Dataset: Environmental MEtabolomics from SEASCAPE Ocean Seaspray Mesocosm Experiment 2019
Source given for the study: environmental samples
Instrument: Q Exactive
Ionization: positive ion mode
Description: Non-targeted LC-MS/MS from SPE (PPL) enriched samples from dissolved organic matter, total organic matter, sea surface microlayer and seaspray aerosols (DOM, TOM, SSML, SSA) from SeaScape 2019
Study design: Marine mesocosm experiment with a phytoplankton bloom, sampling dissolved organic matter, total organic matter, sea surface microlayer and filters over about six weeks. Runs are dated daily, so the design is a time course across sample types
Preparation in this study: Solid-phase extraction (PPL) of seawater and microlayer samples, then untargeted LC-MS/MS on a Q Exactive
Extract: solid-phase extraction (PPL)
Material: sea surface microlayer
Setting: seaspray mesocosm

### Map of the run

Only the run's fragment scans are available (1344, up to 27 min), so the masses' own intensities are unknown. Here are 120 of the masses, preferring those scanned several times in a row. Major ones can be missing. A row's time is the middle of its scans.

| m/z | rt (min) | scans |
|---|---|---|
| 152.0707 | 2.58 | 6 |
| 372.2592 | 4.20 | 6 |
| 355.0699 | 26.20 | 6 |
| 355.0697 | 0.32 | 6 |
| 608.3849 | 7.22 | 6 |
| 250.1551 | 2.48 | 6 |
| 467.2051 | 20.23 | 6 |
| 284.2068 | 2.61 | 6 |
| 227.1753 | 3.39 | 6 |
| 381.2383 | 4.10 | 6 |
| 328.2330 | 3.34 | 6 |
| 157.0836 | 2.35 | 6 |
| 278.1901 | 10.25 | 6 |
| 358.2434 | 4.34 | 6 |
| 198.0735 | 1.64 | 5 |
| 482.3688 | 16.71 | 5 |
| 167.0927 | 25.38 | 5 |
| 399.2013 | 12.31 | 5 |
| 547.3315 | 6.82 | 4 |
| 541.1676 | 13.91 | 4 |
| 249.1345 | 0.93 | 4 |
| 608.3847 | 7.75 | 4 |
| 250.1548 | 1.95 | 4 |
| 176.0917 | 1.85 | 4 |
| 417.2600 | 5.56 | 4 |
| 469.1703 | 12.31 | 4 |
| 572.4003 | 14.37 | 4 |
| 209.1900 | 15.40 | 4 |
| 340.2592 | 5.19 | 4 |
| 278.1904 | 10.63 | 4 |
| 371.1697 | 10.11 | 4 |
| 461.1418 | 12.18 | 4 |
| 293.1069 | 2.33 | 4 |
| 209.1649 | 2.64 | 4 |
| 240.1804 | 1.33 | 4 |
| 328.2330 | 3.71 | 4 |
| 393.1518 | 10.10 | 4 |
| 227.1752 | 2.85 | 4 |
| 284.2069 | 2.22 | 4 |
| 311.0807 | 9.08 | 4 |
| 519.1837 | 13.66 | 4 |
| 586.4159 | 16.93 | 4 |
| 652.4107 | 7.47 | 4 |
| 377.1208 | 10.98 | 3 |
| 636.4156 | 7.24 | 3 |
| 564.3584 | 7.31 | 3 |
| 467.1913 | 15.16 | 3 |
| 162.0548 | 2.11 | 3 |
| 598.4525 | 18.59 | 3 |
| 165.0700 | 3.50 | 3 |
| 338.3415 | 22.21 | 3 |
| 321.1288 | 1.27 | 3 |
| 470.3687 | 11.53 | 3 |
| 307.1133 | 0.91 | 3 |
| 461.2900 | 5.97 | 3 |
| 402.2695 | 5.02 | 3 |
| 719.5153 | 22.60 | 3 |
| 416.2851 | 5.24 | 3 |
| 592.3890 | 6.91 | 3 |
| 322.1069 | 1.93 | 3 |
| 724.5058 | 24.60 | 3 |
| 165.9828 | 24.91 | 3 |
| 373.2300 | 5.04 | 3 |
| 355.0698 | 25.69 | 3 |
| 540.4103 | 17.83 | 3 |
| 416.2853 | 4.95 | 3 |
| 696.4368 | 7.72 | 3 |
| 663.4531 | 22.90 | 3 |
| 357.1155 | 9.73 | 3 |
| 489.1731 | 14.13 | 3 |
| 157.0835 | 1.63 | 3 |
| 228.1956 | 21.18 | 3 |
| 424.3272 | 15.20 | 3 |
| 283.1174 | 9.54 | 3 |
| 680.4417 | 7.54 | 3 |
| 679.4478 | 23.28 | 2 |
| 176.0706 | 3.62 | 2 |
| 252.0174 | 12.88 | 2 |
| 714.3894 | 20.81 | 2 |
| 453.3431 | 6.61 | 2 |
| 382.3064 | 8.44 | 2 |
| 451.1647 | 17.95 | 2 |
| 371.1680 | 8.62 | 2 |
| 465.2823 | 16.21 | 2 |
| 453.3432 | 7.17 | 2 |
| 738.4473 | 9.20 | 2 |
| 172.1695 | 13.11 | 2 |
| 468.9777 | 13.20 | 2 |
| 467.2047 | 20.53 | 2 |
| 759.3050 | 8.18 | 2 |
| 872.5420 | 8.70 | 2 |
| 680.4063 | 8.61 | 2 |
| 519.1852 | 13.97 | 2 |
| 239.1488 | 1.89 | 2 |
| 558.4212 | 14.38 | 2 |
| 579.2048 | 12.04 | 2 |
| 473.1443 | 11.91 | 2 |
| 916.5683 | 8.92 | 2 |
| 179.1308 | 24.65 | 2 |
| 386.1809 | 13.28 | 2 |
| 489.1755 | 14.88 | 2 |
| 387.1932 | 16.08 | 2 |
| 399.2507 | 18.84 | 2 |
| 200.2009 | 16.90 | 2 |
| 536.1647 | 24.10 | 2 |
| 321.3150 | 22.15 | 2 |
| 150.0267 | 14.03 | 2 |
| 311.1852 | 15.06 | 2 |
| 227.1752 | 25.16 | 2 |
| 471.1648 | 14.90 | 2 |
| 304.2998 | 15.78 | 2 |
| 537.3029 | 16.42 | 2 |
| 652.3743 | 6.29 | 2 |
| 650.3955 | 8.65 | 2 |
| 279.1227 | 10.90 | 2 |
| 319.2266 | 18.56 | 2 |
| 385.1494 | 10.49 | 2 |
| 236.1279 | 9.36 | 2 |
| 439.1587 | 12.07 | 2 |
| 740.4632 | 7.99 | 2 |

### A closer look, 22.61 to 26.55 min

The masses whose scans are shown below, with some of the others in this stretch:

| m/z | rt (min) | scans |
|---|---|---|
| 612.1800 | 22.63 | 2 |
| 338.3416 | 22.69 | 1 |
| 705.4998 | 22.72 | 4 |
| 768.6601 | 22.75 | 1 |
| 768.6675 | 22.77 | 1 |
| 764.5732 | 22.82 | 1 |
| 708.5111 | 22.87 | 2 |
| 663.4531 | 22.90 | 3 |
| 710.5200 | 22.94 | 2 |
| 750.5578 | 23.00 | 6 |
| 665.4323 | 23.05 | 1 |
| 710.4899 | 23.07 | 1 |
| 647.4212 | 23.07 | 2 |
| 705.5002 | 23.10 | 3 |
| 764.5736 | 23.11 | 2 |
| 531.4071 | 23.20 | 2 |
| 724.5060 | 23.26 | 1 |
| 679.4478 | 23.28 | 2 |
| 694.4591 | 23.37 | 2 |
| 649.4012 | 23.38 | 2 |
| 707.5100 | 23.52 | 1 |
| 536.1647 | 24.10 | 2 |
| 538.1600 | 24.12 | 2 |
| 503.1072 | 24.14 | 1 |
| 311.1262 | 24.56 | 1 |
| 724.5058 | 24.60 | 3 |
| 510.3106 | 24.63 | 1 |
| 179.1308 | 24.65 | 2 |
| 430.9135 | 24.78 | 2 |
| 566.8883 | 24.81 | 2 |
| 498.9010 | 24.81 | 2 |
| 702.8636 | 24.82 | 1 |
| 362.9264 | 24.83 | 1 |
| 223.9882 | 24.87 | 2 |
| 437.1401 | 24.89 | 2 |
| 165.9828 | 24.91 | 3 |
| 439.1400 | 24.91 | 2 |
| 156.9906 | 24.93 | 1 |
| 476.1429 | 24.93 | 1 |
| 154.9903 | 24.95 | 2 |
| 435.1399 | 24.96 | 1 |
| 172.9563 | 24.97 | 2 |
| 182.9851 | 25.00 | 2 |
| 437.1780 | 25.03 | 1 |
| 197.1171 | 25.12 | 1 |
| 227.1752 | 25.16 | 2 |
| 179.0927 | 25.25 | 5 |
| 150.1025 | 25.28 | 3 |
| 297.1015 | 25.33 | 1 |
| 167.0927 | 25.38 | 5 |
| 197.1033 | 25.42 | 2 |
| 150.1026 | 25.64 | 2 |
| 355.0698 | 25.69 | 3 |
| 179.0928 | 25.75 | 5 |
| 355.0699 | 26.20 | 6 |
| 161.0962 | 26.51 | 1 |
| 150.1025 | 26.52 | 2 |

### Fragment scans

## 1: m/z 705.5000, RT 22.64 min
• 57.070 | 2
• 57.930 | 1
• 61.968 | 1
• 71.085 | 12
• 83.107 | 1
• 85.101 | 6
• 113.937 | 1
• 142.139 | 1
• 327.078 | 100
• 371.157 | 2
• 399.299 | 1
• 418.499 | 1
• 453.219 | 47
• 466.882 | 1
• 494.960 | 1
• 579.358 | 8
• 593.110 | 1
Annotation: Tentative composition C45H70O4P+. (p = 0.67). Likely class: Organic phosphoric acids and derivatives.
Peak assignments:
71.085 C5H11+
85.101 C6H13+
327.078 C18H16O4P+
453.219 C27H34O4P+
579.358 C36H52O4P+
Chance of each structure for C45H69O4P [M+H]+:
tris(2-nonylphenyl) phosphate, CCCCCCCCCc1ccccc1OP(=O)(Oc1ccccc1CCCCCCCCC)Oc1ccccc1CCCCCCCCC: 9%
tris[2-(7-methyloctyl)phenyl] phosphate, CC(C)CCCCCCc1ccccc1OP(=O)(Oc1ccccc1CCCCCCC(C)C)Oc1ccccc1CCCCCCC(C)C: 7%
tris(4-nonylphenyl) phosphate, CCCCCCCCCc1ccc(OP(=O)(Oc2ccc(CCCCCCCCC)cc2)Oc2ccc(CCCCCCCCC)cc2)cc1: 7%
CCCCCCC(C)(C)c1ccc(OP(=O)(Oc2ccc(C(C)(C)CCCCCC)cc2)Oc2ccc(C(C)(C)CCCCCC)cc2)cc1 (in silico): 4%
not listed: 73%

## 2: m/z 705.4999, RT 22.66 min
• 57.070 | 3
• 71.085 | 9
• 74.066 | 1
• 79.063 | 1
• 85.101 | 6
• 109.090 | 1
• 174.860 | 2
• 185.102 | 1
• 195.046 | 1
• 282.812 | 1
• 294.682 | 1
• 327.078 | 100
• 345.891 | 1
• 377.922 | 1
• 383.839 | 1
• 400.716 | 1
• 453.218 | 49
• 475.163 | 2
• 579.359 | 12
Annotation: Tentative composition C45H70O4P+. (p = 0.67). Likely class: Organic phosphoric acids and derivatives.
Peak assignments:
71.085 C5H11+
85.101 C6H13+
327.078 C18H16O4P+
453.218 C27H34O4P+
579.359 C36H52O4P+
Chance of each structure for C45H69O4P [M+H]+:
tris(2-nonylphenyl) phosphate, CCCCCCCCCc1ccccc1OP(=O)(Oc1ccccc1CCCCCCCCC)Oc1ccccc1CCCCCCCCC: 9%
tris[2-(7-methyloctyl)phenyl] phosphate, CC(C)CCCCCCc1ccccc1OP(=O)(Oc1ccccc1CCCCCCC(C)C)Oc1ccccc1CCCCCCC(C)C: 7%
tris(4-nonylphenyl) phosphate, CCCCCCCCCc1ccc(OP(=O)(Oc2ccc(CCCCCCCCC)cc2)Oc2ccc(CCCCCCCCC)cc2)cc1: 7%
CCCCCCC(C)(C)c1ccc(OP(=O)(Oc2ccc(C(C)(C)CCCCCC)cc2)Oc2ccc(C(C)(C)CCCCCC)cc2)cc1 (in silico): 4%
not listed: 73%

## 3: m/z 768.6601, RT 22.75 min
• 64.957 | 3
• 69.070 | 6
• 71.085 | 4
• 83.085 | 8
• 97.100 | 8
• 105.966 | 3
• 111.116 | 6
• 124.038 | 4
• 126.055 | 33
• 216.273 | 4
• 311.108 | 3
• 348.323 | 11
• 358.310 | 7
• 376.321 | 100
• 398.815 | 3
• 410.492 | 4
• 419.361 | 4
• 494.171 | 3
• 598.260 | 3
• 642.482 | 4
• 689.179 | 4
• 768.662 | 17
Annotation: Tentative composition C48H86N3O4+. (p = 0.57).
Peak assignments:
69.070 C5H9+
83.085 C6H11+
97.100 C7H13+
111.116 C8H15+
126.055 C6H8NO2+
358.310 C24H40NO+
376.321 C24H42NO2+
768.662 C48H86N3O4+ precursor

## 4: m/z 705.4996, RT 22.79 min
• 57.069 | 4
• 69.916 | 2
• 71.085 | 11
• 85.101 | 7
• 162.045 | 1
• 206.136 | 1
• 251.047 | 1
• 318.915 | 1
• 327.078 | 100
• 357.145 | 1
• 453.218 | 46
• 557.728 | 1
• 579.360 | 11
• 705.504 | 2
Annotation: Tentative composition C45H70O4P+. (p = 0.67). Likely class: Organic phosphoric acids and derivatives.
Peak assignments:
71.085 C5H11+
85.101 C6H13+
327.078 C18H16O4P+
453.218 C27H34O4P+
579.360 C36H52O4P+
705.504 C45H70O4P+ precursor
Chance of each structure for C45H69O4P [M+H]+:
tris(2-nonylphenyl) phosphate, CCCCCCCCCc1ccccc1OP(=O)(Oc1ccccc1CCCCCCCCC)Oc1ccccc1CCCCCCCCC: 9%
tris[2-(7-methyloctyl)phenyl] phosphate, CC(C)CCCCCCc1ccccc1OP(=O)(Oc1ccccc1CCCCCCC(C)C)Oc1ccccc1CCCCCCC(C)C: 7%
tris(4-nonylphenyl) phosphate, CCCCCCCCCc1ccc(OP(=O)(Oc2ccc(CCCCCCCCC)cc2)Oc2ccc(CCCCCCCCC)cc2)cc1: 7%
CCCCCCC(C)(C)c1ccc(OP(=O)(Oc2ccc(C(C)(C)CCCCCC)cc2)Oc2ccc(C(C)(C)CCCCCC)cc2)cc1 (in silico): 4%
not listed: 73%

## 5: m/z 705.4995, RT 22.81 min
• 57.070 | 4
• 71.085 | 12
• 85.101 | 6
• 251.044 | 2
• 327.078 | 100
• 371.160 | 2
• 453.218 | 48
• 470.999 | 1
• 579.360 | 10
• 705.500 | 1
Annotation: Tentative composition C45H70O4P+. (p = 0.67). Likely class: Organic phosphoric acids and derivatives.
Peak assignments:
57.070 C4H9+
71.085 C5H11+
85.101 C6H13+
327.078 C18H16O4P+
453.218 C27H34O4P+
579.360 C36H52O4P+
705.500 C45H70O4P+ precursor
Chance of each structure for C45H69O4P [M+H]+:
tris(2-nonylphenyl) phosphate, CCCCCCCCCc1ccccc1OP(=O)(Oc1ccccc1CCCCCCCCC)Oc1ccccc1CCCCCCCCC: 9%
tris[2-(7-methyloctyl)phenyl] phosphate, CC(C)CCCCCCc1ccccc1OP(=O)(Oc1ccccc1CCCCCCC(C)C)Oc1ccccc1CCCCCCC(C)C: 7%
tris(4-nonylphenyl) phosphate, CCCCCCCCCc1ccc(OP(=O)(Oc2ccc(CCCCCCCCC)cc2)Oc2ccc(CCCCCCCCC)cc2)cc1: 7%
CCCCCCC(C)(C)c1ccc(OP(=O)(Oc2ccc(C(C)(C)CCCCCC)cc2)Oc2ccc(C(C)(C)CCCCCC)cc2)cc1 (in silico): 4%
not listed: 73%

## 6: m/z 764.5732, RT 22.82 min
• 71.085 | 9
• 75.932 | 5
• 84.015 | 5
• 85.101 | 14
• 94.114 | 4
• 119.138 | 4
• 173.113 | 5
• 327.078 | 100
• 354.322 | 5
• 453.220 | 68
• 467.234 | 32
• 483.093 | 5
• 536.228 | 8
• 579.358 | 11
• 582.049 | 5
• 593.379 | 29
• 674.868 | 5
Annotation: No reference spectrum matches. No confident formula. By mass alone: 85.101 C6H13+, 71.085 C5H11+.

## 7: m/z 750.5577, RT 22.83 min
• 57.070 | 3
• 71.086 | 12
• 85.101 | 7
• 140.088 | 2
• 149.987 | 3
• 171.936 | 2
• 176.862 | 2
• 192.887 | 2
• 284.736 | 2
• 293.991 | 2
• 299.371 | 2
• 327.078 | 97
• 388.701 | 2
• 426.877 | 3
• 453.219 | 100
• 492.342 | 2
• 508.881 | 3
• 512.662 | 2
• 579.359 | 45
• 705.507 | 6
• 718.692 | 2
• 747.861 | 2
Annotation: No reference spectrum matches. No confident formula. By mass alone: 85.101 C6H13+, 71.086 C5H11+.

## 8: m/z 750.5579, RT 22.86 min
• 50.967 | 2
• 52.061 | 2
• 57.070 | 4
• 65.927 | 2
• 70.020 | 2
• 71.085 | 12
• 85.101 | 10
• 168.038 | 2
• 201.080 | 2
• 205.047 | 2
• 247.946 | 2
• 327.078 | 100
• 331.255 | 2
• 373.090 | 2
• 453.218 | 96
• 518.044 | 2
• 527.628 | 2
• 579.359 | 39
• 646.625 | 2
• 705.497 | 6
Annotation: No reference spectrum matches. No confident formula. By mass alone: 85.101 C6H13+, 71.085 C5H11+.

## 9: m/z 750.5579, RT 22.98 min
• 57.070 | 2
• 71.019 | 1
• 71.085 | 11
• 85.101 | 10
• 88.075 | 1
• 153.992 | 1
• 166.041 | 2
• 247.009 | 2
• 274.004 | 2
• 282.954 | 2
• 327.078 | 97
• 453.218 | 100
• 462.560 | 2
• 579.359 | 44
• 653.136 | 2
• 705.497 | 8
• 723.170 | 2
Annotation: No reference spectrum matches. Candidate ion formulas, none certain: C47H77NO4P+ 0.22. By mass alone: 85.101 C6H13+, 71.085 C5H11+.

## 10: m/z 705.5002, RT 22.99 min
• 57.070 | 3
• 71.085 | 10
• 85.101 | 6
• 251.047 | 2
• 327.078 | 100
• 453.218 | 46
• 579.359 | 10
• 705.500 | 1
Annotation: Tentative composition C45H70O4P+. (p = 0.67). Likely class: Organic phosphoric acids and derivatives.
Peak assignments:
71.085 C5H11+
85.101 C6H13+
327.078 C18H16O4P+
453.218 C27H34O4P+
579.359 C36H52O4P+
705.500 C45H70O4P+ precursor
Chance of each structure for C45H69O4P [M+H]+:
tris(2-nonylphenyl) phosphate, CCCCCCCCCc1ccccc1OP(=O)(Oc1ccccc1CCCCCCCCC)Oc1ccccc1CCCCCCCCC: 9%
tris[2-(7-methyloctyl)phenyl] phosphate, CC(C)CCCCCCc1ccccc1OP(=O)(Oc1ccccc1CCCCCCC(C)C)Oc1ccccc1CCCCCCC(C)C: 7%
tris(4-nonylphenyl) phosphate, CCCCCCCCCc1ccc(OP(=O)(Oc2ccc(CCCCCCCCC)cc2)Oc2ccc(CCCCCCCCC)cc2)cc1: 7%
CCCCCCC(C)(C)c1ccc(OP(=O)(Oc2ccc(C(C)(C)CCCCCC)cc2)Oc2ccc(C(C)(C)CCCCCC)cc2)cc1 (in silico): 4%
not listed: 73%

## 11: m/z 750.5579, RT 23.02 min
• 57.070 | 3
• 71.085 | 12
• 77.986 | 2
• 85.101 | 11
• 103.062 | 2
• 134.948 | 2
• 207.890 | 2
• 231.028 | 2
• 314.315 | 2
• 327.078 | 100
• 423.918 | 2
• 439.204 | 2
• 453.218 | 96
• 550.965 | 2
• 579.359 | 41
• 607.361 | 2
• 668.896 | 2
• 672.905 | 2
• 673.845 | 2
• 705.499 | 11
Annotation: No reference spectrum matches. No confident formula. Neutral losses: C2H7N to 705.499. By mass alone: 85.101 C6H13+, 71.085 C5H11+.

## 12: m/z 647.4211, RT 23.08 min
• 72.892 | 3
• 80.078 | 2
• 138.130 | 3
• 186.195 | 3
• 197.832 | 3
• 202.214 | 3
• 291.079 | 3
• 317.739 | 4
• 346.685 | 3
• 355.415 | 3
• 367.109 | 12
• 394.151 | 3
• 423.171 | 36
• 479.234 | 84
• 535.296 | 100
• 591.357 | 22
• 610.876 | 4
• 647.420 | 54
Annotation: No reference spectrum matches. Candidate ion formulas, none certain: C30H63O14+ 0.68. Top candidate: [M+H]+ of C30H62O14. Under C30H63O14+: assigned ions: 591.357 C26H55O14+, 535.296 C22H47O14+, 479.234 C18H39O14+, 423.171 C14H31O14+. Neutral losses: C4H8 to 591.357.

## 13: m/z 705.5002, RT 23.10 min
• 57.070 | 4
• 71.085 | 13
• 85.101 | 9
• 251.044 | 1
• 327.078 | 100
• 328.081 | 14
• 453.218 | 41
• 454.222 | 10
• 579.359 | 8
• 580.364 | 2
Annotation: Tentative composition C45H70O4P+. (p = 0.67). Likely class: Organic phosphoric acids and derivatives.
Peak assignments:
71.085 C5H11+
85.101 C6H13+
327.078 C18H16O4P+
453.218 C27H34O4P+
579.359 C36H52O4P+
Chance of each structure for C45H69O4P [M+H]+:
tris(2-nonylphenyl) phosphate, CCCCCCCCCc1ccccc1OP(=O)(Oc1ccccc1CCCCCCCCC)Oc1ccccc1CCCCCCCCC: 9%
tris[2-(7-methyloctyl)phenyl] phosphate, CC(C)CCCCCCc1ccccc1OP(=O)(Oc1ccccc1CCCCCCC(C)C)Oc1ccccc1CCCCCCC(C)C: 7%
tris(4-nonylphenyl) phosphate, CCCCCCCCCc1ccc(OP(=O)(Oc2ccc(CCCCCCCCC)cc2)Oc2ccc(CCCCCCCCC)cc2)cc1: 7%
CCCCCCC(C)(C)c1ccc(OP(=O)(Oc2ccc(C(C)(C)CCCCCC)cc2)Oc2ccc(C(C)(C)CCCCCC)cc2)cc1 (in silico): 4%
not listed: 73%

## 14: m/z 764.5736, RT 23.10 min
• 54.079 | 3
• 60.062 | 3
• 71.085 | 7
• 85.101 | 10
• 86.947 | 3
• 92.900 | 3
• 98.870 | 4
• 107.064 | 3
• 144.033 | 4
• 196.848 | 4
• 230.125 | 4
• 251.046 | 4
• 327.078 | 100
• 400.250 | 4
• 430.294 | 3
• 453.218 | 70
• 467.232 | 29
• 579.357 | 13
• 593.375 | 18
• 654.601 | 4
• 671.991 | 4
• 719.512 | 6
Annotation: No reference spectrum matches. No confident formula. By mass alone: 85.101 C6H13+, 71.085 C5H11+.

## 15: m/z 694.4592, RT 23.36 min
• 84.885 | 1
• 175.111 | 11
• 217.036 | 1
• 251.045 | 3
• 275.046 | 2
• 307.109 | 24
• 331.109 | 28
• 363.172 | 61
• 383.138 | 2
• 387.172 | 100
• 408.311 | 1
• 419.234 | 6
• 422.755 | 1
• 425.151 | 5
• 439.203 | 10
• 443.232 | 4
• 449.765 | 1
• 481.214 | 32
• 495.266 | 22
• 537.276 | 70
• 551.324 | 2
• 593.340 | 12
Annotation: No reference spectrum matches. Candidate ion formulas, none certain: C42H65NO5P+ 0.23.

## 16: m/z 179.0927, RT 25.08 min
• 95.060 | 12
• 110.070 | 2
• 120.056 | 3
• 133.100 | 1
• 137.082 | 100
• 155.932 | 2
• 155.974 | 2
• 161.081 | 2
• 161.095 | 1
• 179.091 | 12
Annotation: The ion is C8H11N4O+. (p = 1.00).
Peak assignments:
95.060 C5H7N2+ (C3H4N2O lost)
137.082 C6H9N4+ (C2H2O lost)
179.091 C8H11N4O+ precursor

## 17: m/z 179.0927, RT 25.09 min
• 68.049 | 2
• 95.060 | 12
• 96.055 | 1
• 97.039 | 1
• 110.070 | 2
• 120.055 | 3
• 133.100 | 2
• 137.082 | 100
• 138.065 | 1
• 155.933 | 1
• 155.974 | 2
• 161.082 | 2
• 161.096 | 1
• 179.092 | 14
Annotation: The ion is C8H11N4O+. (p = 1.00).
Peak assignments:
95.060 C5H7N2+ (C3H4N2O lost)
137.082 C6H9N4+ (C2H2O lost)
179.092 C8H11N4O+ precursor

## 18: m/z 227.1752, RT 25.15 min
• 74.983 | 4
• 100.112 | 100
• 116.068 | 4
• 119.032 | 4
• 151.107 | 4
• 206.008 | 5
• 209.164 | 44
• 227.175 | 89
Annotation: The ion is C12H23N2O2+. (p = 0.97).
Peak assignments:
100.112 C6H14N+
209.164 C12H21N2O+ (H2O lost)
227.175 C12H23N2O2+ precursor

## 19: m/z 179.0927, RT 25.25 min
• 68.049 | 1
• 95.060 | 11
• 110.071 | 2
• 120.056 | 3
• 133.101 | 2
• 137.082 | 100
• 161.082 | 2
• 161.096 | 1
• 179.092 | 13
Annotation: The ion is C8H11N4O+. (p = 1.00).
Peak assignments:
95.060 C5H7N2+ (C3H4N2O lost)
137.082 C6H9N4+ (C2H2O lost)
179.092 C8H11N4O+ precursor

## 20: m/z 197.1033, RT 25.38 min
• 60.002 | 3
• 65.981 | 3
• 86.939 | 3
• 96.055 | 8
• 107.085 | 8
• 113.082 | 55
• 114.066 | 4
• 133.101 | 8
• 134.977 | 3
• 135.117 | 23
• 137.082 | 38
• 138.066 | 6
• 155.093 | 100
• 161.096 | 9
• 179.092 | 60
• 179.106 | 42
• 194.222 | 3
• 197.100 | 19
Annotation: Likely formula C8H12N4O2 ([M+H]+, ion C8H13N4O2+). (p = 0.98).
Peak assignments:
96.055 C4H6N3+
113.082 C4H9N4+ (C4H4O2 lost)
137.082 C6H9N4+ (C2H4O2 lost)
138.066 C6H8N3O+ (C2H5NO lost)
155.093 C6H11N4O+ (C2H2O lost)
179.092 C8H11N4O+ (H2O lost)

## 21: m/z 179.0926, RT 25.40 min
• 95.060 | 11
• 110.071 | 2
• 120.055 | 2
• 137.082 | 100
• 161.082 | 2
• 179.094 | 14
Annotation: The ion is C8H11N4O+. (p = 1.00).
Peak assignments:
95.060 C5H7N2+ (C3H4N2O lost)
137.082 C6H9N4+ (C2H2O lost)
179.094 C8H11N4O+ precursor

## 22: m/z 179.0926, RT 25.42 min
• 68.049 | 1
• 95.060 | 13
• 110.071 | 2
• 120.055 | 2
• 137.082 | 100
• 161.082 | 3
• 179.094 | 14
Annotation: The ion is C8H11N4O+. (p = 1.00).
Peak assignments:
95.060 C5H7N2+ (C3H4N2O lost)
137.082 C6H9N4+ (C2H2O lost)
179.094 C8H11N4O+ precursor

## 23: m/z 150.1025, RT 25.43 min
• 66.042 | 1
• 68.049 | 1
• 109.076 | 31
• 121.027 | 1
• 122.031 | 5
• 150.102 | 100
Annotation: The ion is C8H12N3+. (p = 0.99).
Peak assignments:
109.076 C6H9N2+ (C2H3N lost)
150.102 C8H12N3+ precursor

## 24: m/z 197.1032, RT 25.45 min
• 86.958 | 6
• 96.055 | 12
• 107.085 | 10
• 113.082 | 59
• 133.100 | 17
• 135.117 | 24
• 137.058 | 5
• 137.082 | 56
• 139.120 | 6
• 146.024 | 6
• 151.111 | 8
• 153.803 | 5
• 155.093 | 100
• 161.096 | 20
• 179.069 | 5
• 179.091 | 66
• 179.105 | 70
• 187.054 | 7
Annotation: Likely formula C8H12N4O2 ([M+H]+, ion C8H13N4O2+). (p = 0.98).
Peak assignments:
96.055 C4H6N3+
113.082 C4H9N4+ (C4H4O2 lost)
137.082 C6H9N4+ (C2H4O2 lost)
155.093 C6H11N4O+ (C2H2O lost)

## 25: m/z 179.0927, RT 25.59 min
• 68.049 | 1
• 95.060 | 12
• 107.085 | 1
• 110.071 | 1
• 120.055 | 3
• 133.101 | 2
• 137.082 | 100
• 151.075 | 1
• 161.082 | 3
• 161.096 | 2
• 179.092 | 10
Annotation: The ion is C8H11N4O+. (p = 1.00).
Peak assignments:
95.060 C5H7N2+ (C3H4N2O lost)
137.082 C6H9N4+ (C2H2O lost)
179.092 C8H11N4O+ precursor

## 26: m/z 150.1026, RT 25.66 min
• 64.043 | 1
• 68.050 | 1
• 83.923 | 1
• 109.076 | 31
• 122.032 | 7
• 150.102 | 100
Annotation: The ion is C8H12N3+. (p = 0.99).
Peak assignments:
68.050 C4H6N+ (C4H6N2 lost)
109.076 C6H9N2+ (C2H3N lost)
150.102 C8H12N3+ precursor

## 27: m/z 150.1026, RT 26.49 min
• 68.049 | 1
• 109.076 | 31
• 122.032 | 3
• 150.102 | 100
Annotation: The ion is C8H12N3+. (p = 0.99).
Peak assignments:
68.049 C4H6N+ (C4H6N2 lost)
109.076 C6H9N2+ (C2H3N lost)
150.102 C8H12N3+ precursor

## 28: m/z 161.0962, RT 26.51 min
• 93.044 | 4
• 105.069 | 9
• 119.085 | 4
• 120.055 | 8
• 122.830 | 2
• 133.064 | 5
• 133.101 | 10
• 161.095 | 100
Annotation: The ion is C11H13O+. (p = 1.00).
Peak assignments:
105.069 C8H9+ (C3H4O lost)
119.085 C9H11+ (C2H2O lost)
133.064 C9H9O+ (C2H4 lost)
133.101 C10H13+ (CO lost)
161.095 C11H13O+ precursor

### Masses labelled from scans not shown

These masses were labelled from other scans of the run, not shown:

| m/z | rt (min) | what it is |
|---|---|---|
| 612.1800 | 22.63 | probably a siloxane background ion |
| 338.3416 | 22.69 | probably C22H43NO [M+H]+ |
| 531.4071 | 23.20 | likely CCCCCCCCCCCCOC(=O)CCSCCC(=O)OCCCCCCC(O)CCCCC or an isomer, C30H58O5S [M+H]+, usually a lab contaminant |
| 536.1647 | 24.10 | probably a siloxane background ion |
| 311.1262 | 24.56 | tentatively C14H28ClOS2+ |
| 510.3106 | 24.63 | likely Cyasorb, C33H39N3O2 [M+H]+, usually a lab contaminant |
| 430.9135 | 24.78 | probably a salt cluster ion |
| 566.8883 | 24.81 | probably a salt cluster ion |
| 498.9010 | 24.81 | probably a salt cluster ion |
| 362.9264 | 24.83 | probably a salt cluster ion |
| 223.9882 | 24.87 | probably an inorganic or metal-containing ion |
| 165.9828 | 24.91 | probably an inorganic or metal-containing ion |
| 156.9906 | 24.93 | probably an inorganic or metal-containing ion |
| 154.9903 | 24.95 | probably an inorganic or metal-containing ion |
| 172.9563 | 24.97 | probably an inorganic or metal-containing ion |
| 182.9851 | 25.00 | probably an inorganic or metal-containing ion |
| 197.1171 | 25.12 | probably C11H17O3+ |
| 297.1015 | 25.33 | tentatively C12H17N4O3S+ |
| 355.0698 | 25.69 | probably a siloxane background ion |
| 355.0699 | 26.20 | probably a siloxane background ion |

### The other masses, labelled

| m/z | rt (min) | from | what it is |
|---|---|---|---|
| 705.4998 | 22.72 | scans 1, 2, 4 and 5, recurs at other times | tentatively C45H70O4P+ (perhaps background, or a peak's tail) |
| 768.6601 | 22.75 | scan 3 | tentatively C48H86N3O4+ |
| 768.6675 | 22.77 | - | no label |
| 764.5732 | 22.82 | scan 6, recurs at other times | no label (perhaps background, or a peak's tail) |
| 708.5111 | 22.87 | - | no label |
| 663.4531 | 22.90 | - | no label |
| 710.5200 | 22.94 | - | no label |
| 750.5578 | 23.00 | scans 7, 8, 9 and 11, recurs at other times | no label (perhaps background, or a peak's tail) |
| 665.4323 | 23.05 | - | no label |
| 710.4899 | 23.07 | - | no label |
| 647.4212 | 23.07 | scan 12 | no label |
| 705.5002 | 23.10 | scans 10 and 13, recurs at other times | tentatively C45H70O4P+ (perhaps background, or a peak's tail) |
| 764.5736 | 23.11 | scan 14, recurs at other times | no label (perhaps background, or a peak's tail) |
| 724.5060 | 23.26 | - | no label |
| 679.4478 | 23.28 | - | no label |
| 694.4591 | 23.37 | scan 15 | no label |
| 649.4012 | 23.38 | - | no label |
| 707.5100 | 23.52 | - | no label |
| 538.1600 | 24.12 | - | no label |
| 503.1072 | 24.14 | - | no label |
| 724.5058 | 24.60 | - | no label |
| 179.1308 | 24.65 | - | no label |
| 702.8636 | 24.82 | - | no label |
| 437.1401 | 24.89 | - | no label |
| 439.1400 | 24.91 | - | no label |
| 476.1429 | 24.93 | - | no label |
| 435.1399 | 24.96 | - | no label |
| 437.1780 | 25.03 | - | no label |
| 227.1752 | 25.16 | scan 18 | C12H23N2O2+ |
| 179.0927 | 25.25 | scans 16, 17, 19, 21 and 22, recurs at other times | C8H11N4O+ (perhaps background, or a peak's tail) |
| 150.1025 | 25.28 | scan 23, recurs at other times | C8H12N3+ (perhaps background, or a peak's tail) |
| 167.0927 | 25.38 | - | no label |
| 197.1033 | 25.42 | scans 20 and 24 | probably C8H12N4O2 [M+H]+ |
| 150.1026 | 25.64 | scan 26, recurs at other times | C8H12N3+ (perhaps background, or a peak's tail) |
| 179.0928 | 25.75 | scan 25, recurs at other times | C8H11N4O+ (perhaps background, or a peak's tail) |
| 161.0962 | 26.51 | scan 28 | C11H13O+ |
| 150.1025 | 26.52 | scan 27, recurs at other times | C8H12N3+ (perhaps background, or a peak's tail) |